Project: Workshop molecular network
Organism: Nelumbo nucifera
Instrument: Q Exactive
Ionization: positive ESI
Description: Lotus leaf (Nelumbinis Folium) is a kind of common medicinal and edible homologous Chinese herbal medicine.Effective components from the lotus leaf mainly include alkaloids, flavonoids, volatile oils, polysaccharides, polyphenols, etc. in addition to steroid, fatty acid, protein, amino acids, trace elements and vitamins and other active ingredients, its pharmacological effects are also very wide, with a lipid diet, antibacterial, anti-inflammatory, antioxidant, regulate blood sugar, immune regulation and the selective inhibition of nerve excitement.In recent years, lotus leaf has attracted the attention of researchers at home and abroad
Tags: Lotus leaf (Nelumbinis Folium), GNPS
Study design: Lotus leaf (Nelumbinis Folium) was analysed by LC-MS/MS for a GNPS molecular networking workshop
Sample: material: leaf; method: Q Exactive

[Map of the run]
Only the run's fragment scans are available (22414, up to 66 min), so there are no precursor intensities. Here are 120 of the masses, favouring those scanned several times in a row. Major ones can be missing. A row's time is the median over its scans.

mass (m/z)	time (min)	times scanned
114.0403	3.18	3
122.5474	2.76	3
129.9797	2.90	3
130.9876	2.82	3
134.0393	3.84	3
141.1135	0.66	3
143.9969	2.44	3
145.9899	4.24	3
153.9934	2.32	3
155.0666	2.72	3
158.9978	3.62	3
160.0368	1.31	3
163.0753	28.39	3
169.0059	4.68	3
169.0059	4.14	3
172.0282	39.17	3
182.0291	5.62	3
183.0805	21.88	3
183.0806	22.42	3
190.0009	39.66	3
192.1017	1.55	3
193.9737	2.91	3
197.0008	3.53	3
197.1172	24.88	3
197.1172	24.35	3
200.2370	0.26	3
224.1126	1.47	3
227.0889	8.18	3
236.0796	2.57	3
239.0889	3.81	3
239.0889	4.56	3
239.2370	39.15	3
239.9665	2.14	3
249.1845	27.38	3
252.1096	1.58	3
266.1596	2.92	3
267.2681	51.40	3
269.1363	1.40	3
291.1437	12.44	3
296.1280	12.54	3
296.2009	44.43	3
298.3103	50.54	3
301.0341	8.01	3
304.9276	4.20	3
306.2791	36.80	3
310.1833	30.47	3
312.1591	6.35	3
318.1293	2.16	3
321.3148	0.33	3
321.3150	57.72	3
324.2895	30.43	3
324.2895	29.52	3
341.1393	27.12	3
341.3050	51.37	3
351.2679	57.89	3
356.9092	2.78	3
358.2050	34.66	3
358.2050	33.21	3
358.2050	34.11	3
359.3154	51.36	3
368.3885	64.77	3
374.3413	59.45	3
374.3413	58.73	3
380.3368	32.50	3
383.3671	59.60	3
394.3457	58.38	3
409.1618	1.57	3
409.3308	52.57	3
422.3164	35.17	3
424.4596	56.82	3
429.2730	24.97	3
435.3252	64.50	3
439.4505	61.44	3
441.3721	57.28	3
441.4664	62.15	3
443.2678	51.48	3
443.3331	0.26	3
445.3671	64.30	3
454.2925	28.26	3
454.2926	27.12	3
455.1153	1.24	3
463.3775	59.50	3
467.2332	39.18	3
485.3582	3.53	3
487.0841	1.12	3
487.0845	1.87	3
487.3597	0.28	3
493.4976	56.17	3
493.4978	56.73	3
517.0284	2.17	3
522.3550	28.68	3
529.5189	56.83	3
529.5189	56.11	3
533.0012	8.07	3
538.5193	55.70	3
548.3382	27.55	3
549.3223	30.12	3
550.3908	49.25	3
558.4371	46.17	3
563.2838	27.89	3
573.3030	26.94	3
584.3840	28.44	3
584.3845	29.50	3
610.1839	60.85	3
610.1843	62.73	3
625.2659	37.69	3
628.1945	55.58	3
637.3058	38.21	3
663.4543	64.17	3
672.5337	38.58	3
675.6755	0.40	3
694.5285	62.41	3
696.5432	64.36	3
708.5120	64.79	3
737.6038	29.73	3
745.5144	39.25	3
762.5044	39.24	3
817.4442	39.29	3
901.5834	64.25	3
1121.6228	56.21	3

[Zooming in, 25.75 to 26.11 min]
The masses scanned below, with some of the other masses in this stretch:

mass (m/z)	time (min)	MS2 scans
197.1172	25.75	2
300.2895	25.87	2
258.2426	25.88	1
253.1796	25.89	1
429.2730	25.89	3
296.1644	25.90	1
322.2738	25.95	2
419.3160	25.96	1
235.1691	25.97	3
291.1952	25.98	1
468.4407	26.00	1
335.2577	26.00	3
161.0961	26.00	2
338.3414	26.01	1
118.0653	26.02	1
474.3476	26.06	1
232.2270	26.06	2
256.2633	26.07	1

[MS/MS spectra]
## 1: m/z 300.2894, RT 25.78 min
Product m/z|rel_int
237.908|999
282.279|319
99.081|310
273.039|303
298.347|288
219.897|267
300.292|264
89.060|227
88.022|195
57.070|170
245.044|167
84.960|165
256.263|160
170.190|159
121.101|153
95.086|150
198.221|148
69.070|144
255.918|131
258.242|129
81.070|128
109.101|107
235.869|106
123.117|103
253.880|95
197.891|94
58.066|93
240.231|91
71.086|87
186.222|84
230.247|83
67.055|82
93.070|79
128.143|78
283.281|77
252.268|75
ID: Composition C18H38NO2+; not identified further.

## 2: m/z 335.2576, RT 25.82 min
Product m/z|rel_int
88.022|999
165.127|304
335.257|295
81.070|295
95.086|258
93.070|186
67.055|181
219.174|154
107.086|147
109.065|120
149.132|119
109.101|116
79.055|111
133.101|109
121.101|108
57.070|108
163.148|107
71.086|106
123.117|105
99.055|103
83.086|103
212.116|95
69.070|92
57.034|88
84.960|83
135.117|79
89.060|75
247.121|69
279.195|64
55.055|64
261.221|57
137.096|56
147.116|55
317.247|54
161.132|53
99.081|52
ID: Composition C21H35O3+; not identified further.
Annotated peaks: m/z 55.055 C4H7+ | m/z 57.034 C3H5O+ | m/z 57.070 C4H9+ | m/z 67.055 C5H7+ | m/z 69.070 C5H9+ | m/z 71.086 C5H11+ | m/z 79.055 C6H7+ | m/z 81.070 C6H9+ | m/z 83.086 C6H11+ | m/z 93.070 C7H9+ | m/z 95.086 C7H11+ | m/z 99.081 C6H11O+ | m/z 107.086 C8H11+ | m/z 109.065 C7H9O+ | m/z 109.101 C8H13+ | m/z 121.101 C9H13+ | m/z 123.117 C9H15+ | m/z 133.101 C10H13+ | m/z 135.117 C10H15+ | m/z 137.096 C9H13O+ (C12H22O2 lost) | m/z 149.132 C11H17+ (C10H18O3 lost) | m/z 163.148 C12H19+ (C9H16O3 lost) | m/z 165.127 C11H17O+ (C10H18O2 lost) | m/z 219.174 C15H23O+ (C6H12O2 lost) | m/z 261.221 C18H29O+ (C3H6O2 lost) | m/z 335.257 C21H35O3+ (precursor)

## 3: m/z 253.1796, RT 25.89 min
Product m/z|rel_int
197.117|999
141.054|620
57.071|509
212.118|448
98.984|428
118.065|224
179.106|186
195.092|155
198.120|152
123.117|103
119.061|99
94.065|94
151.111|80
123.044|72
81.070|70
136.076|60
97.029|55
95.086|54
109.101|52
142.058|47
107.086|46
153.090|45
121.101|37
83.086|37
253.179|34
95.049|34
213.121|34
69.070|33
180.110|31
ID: Likely formula C15H24O3 ([M+H]+, ion C15H25O3+).
Annotated peaks: m/z 57.071 C4H9+ (C11H16O3 lost) | m/z 81.070 C6H9+ (C9H16O3 lost) | m/z 95.086 C7H11+ (C8H14O3 lost) | m/z 97.029 C5H5O2+ (C10H20O lost) | m/z 107.086 C8H11+ (C7H14O3 lost) | m/z 109.101 C8H13+ (C7H12O3 lost) | m/z 123.044 C7H7O2+ (C8H18O lost) | m/z 123.117 C9H15+ (C6H10O3 lost) | m/z 141.054 C7H9O3+ (C8H16 lost) | m/z 151.111 C10H15O+ (C5H10O2 lost) | m/z 153.090 C9H13O2+ (C6H12O lost) | m/z 179.106 C11H15O2+ (C4H10O lost) | m/z 197.117 C11H17O3+ (C4H8 lost) | m/z 253.179 C15H25O3+ (precursor)

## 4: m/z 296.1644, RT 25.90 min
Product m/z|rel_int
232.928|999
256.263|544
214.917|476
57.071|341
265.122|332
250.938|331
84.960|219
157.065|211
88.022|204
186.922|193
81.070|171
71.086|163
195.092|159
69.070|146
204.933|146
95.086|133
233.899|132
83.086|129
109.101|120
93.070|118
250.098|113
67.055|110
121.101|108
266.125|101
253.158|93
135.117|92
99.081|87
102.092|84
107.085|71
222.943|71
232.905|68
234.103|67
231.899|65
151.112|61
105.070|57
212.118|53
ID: Composition C19H22NO2+; not identified further. Some main peaks are unassigned, so the spectrum may be mixed.

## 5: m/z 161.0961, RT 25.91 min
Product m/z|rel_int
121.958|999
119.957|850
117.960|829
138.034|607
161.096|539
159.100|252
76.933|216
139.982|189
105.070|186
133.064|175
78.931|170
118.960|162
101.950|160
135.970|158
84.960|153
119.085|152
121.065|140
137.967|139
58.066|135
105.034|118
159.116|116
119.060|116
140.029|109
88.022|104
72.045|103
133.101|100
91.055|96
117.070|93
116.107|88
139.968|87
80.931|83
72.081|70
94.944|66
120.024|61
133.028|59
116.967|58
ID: Ion formula probably C11H13O+. The call may need more than this one scan. Some main peaks are unassigned, so the spectrum may be mixed.

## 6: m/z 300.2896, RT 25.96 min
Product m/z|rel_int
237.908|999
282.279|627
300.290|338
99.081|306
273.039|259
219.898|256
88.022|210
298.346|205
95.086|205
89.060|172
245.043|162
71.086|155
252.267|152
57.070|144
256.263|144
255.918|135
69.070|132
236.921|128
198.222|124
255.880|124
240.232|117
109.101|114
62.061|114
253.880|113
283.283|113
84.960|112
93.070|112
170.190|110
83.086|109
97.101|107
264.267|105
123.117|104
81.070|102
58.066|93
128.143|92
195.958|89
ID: Composition C18H38NO2+; not identified further.

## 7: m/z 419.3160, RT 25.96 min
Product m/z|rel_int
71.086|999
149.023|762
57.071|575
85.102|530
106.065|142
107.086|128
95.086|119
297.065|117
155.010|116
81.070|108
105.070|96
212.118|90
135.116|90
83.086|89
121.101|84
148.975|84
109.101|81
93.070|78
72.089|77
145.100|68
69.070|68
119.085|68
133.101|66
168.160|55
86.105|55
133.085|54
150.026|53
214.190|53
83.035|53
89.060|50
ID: [M+H]+ of C26H42O4; a weak lead is Diisononyl phthalate, CC(C)CCCCCCOC(=O)c1ccccc1C(=O)OCCCCCCC(C)C or something close to it. Likely class: Benzene and substituted derivatives.
Annotated peaks: m/z 57.071 C4H9+ | m/z 69.070 C5H9+ | m/z 71.086 C5H11+ | m/z 81.070 C6H9+ | m/z 83.086 C6H11+ | m/z 85.102 C6H13+ | m/z 93.070 C7H9+ | m/z 95.086 C7H11+ | m/z 105.070 C8H9+ | m/z 107.086 C8H11+ | m/z 109.101 C8H13+ | m/z 119.085 C9H11+ | m/z 121.101 C9H13+ | m/z 133.101 C10H13+ | m/z 135.116 C10H15+ | m/z 145.100 C11H13+ | m/z 149.023 C8H5O3+

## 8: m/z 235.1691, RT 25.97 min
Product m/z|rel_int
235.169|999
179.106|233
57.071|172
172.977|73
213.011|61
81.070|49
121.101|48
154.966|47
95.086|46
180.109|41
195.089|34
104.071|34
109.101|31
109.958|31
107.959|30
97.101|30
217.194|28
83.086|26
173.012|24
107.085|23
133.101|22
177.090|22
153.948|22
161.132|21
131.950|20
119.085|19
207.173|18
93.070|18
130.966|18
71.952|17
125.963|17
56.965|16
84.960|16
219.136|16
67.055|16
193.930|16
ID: Likely formula C15H22O2 ([M+H]+, ion C15H23O2+).
Annotated peaks: m/z 57.071 C4H9+ (C11H14O2 lost) | m/z 67.055 C5H7+ (C10H16O2 lost) | m/z 81.070 C6H9+ (C9H14O2 lost) | m/z 83.086 C6H11+ (C9H12O2 lost) | m/z 93.070 C7H9+ (C8H14O2 lost) | m/z 95.086 C7H11+ (C8H12O2 lost) | m/z 97.101 C7H13+ (C8H10O2 lost) | m/z 107.085 C8H11+ (C7H12O2 lost) | m/z 109.101 C8H13+ (C7H10O2 lost) | m/z 119.085 C9H11+ (C6H12O2 lost) | m/z 121.101 C9H13+ (C6H10O2 lost) | m/z 133.101 C10H13+ (C5H10O2 lost) | m/z 161.132 C12H17+ (C3H6O2 lost) | m/z 179.106 C11H15O2+ (C4H8 lost) | m/z 235.169 C15H23O2+ (precursor)
Candidates for C15H22O2 [M+H]+, with the chance of each: 41% Petasol, C=C(C)C1CC2(C)C(=CC1=O)CCC(O)C2C | 6% 3,5-Ditert-butyl-4-hydroxybenzaldehyde, CC(C)(C)c1cc(C=O)cc(C(C)(C)C)c1O | 53% other

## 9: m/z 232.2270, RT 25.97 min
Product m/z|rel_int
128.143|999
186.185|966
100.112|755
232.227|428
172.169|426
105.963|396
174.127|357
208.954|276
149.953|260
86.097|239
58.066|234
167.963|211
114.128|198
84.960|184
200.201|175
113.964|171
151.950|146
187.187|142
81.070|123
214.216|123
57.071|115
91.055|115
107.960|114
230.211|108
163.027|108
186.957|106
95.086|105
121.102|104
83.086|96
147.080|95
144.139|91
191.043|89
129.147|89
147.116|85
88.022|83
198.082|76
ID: Ion formula probably C13H30NO2+.
Annotated peaks: m/z 57.071 C4H9+ (C9H21NO2 lost) | m/z 58.066 C3H8N+ (C10H22O2 lost) | m/z 81.070 C6H9+ | m/z 83.086 C6H11+ | m/z 86.097 C5H12N+ (C8H18O2 lost) | m/z 95.086 C7H11+ | m/z 100.112 C6H14N+ (C7H16O2 lost) | m/z 114.128 C7H16N+ (C6H14O2 lost) | m/z 121.102 C9H13+ | m/z 128.143 C8H18N+ (C5H12O2 lost) | m/z 144.139 C8H18NO+ (C5H12O lost) | m/z 172.169 C10H22NO+ (C3H8O lost) | m/z 186.185 C11H24NO+ (C2H6O lost) | m/z 200.201 C12H26NO+ (CH4O lost) | m/z 214.216 C13H28NO+ (H2O lost) | m/z 232.227 C13H30NO2+ (precursor)

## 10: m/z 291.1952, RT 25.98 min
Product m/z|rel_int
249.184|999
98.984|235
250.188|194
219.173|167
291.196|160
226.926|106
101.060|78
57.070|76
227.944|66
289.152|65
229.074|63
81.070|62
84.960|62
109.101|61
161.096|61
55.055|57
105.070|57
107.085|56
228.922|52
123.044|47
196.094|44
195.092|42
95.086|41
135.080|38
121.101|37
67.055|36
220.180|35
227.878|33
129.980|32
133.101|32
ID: Composition C18H27O3+; not identified further.
Annotated peaks: m/z 55.055 C4H7+ | m/z 57.070 C4H9+ | m/z 81.070 C6H9+ | m/z 95.086 C7H11+ (C11H16O3 lost) | m/z 101.060 C5H9O2+ (C13H18O lost) | m/z 105.070 C8H9+ (C10H18O3 lost) | m/z 107.085 C8H11+ (C10H16O3 lost) | m/z 109.101 C8H13+ (C10H14O3 lost) | m/z 123.044 C7H7O2+ (C11H20O lost) | m/z 161.096 C11H13O+ (C7H14O2 lost) | m/z 249.184 C16H25O2+ (C2H2O lost) | m/z 291.196 C18H27O3+ (precursor)

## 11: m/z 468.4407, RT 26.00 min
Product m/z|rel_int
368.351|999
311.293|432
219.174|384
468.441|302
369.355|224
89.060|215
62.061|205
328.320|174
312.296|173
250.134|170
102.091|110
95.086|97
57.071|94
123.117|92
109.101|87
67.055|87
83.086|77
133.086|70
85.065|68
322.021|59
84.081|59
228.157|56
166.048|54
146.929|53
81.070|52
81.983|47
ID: Likely formula C29H57NO3 ([M+H]+, ion C29H58NO3+).

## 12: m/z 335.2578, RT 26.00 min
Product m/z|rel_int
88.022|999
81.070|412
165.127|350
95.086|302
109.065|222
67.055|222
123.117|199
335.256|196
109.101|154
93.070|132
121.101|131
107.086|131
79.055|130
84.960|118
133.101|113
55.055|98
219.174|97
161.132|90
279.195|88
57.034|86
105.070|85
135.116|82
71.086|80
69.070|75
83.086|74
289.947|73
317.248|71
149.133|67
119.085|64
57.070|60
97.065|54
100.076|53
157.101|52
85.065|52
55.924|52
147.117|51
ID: Composition C21H35O3+; not identified further.
Annotated peaks: m/z 55.055 C4H7+ | m/z 57.034 C3H5O+ | m/z 57.070 C4H9+ | m/z 67.055 C5H7+ | m/z 69.070 C5H9+ | m/z 71.086 C5H11+ | m/z 79.055 C6H7+ | m/z 81.070 C6H9+ | m/z 83.086 C6H11+ | m/z 85.065 C5H9O+ | m/z 93.070 C7H9+ | m/z 95.086 C7H11+ | m/z 97.065 C6H9O+ | m/z 105.070 C8H9+ | m/z 107.086 C8H11+ | m/z 109.065 C7H9O+ | m/z 109.101 C8H13+ | m/z 119.085 C9H11+ | m/z 121.101 C9H13+ | m/z 123.117 C9H15+ | m/z 133.101 C10H13+ | m/z 135.116 C10H15+ | m/z 147.117 C11H15+ (C10H20O3 lost) | m/z 149.133 C11H17+ (C10H18O3 lost) | m/z 157.101 C12H13+ | m/z 161.132 C12H17+ (C9H18O3 lost) | m/z 165.127 C11H17O+ (C10H18O2 lost) | m/z 219.174 C15H23O+ (C6H12O2 lost) | m/z 279.195 C17H27O3+ (C4H8 lost) | m/z 317.248 C21H33O2+ (H2O lost) | m/z 335.256 C21H35O3+ (precursor)

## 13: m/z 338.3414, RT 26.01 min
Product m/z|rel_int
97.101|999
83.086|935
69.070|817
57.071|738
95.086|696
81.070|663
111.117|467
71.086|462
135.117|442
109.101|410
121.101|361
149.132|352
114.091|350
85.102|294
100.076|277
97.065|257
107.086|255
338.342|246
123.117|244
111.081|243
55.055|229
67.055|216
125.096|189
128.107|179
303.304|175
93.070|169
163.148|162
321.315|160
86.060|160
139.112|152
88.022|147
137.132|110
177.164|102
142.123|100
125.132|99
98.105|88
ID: Probably FA 22:1 amide, C22H43NO, as [M+H]+.
Annotated peaks: m/z 55.055 C4H7+ | m/z 57.071 C4H9+ | m/z 67.055 C5H7+ | m/z 69.070 C5H9+ | m/z 71.086 C5H11+ | m/z 81.070 C6H9+ | m/z 83.086 C6H11+ | m/z 85.102 C6H13+ | m/z 86.060 C4H8NO+ | m/z 93.070 C7H9+ | m/z 95.086 C7H11+ | m/z 97.065 C6H9O+ | m/z 97.101 C7H13+ | m/z 100.076 C5H10NO+ | m/z 107.086 C8H11+ | m/z 109.101 C8H13+ | m/z 111.081 C7H11O+ | m/z 111.117 C8H15+ | m/z 114.091 C6H12NO+ | m/z 121.101 C9H13+ | m/z 123.117 C9H15+ | m/z 125.096 C8H13O+ | m/z 125.132 C9H17+ | m/z 128.107 C7H14NO+ | m/z 135.117 C10H15+ | m/z 137.132 C10H17+ | m/z 139.112 C9H15O+ (C13H29N lost) | m/z 142.123 C8H16NO+ (C14H28 lost) | m/z 149.132 C11H17+ | m/z 163.148 C12H19+ | m/z 177.164 C13H21+ | m/z 321.315 C22H41O+ (NH3 lost) | m/z 338.342 C22H44NO+ (precursor)

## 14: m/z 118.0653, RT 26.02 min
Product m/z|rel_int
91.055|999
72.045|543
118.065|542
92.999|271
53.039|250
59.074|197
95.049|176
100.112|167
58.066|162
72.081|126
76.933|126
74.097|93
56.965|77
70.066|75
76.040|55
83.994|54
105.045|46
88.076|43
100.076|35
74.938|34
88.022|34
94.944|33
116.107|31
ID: Composition C8H8N+; not identified further.

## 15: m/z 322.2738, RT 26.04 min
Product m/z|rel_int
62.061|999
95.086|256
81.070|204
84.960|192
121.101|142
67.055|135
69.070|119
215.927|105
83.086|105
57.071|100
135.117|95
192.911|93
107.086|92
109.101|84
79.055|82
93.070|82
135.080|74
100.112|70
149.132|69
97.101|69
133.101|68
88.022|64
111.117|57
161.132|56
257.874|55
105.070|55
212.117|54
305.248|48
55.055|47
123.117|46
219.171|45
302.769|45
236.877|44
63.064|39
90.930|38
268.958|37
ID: NAE 18:3, C20H35NO2, [M+H]+; N-acylethanolamine by its class-specific fragments.
Annotated peaks: m/z 55.055 C4H7+ | m/z 57.071 C4H9+ | m/z 62.061 C2H8NO+ | m/z 67.055 C5H7+ | m/z 69.070 C5H9+ | m/z 79.055 C6H7+ | m/z 81.070 C6H9+ | m/z 83.086 C6H11+ | m/z 93.070 C7H9+ | m/z 95.086 C7H11+ | m/z 97.101 C7H13+ | m/z 100.112 C6H14N+ | m/z 105.070 C8H9+ | m/z 107.086 C8H11+ | m/z 109.101 C8H13+ | m/z 111.117 C8H15+ | m/z 121.101 C9H13+ | m/z 123.117 C9H15+ (C11H21NO2 lost) | m/z 133.101 C10H13+ (C10H23NO2 lost) | m/z 135.080 C9H11O+ (C11H25NO lost) | m/z 135.117 C10H15+ (C10H21NO2 lost) | m/z 149.132 C11H17+ (C9H19NO2 lost) | m/z 161.132 C12H17+ (C8H19NO2 lost) | m/z 305.248 C20H33O2+ (NH3 lost)

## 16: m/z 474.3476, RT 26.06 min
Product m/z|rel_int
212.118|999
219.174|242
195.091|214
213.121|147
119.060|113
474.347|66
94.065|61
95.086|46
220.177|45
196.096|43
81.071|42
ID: By mass alone: 119.060 C7H7N2+, 94.065 C6H8N+.

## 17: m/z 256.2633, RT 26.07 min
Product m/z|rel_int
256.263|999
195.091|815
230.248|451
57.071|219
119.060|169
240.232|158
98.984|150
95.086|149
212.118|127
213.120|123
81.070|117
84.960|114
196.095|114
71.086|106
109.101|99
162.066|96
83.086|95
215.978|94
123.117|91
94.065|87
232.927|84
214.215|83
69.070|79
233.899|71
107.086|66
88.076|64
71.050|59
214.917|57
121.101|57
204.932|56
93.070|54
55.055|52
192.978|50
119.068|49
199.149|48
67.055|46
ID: Ion formula probably C16H34NO+.

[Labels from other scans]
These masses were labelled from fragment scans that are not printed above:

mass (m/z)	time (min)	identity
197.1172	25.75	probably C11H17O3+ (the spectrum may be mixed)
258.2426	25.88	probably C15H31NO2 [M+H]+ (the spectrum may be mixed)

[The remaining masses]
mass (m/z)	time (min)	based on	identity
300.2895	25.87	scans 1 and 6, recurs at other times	probably C18H38NO2+ (perhaps background, or a peak's tail)
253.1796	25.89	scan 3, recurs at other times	probably C15H24O3 [M+H]+ (perhaps background, or a peak's tail)
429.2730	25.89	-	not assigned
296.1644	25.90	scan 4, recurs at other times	probably C19H22NO2+ (the spectrum may be mixed) (perhaps background, or a peak's tail)
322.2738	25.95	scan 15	NAE 18:3, C20H35NO2 [M+H]+
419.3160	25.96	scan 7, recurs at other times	tentatively Diisononyl phthalate or an isomer, C26H42O4 [M+H]+, usually a lab contaminant (perhaps background, or a peak's tail)
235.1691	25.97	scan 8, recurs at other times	probably C15H22O2 [M+H]+ (perhaps background, or a peak's tail)
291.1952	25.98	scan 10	C18H27O3+
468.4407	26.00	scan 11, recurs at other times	probably C29H57NO3 [M+H]+ (perhaps background, or a peak's tail)
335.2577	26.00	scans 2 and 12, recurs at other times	C21H35O3+ (perhaps background, or a peak's tail)
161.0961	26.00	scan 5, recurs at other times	tentatively C11H13O+ (the spectrum may be mixed) (perhaps background, or a peak's tail)
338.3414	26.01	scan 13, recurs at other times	likely FA 22:1 amide, C22H43NO [M+H]+, usually a lab contaminant (perhaps background, or a peak's tail)
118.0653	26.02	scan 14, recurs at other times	probably C8H8N+ (perhaps background, or a peak's tail)
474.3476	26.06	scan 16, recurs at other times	not assigned (perhaps background, or a peak's tail)
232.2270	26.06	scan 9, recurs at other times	tentatively C13H30NO2+ (perhaps background, or a peak's tail)
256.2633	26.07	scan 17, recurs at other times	tentatively C16H34NO+ (perhaps background, or a peak's tail)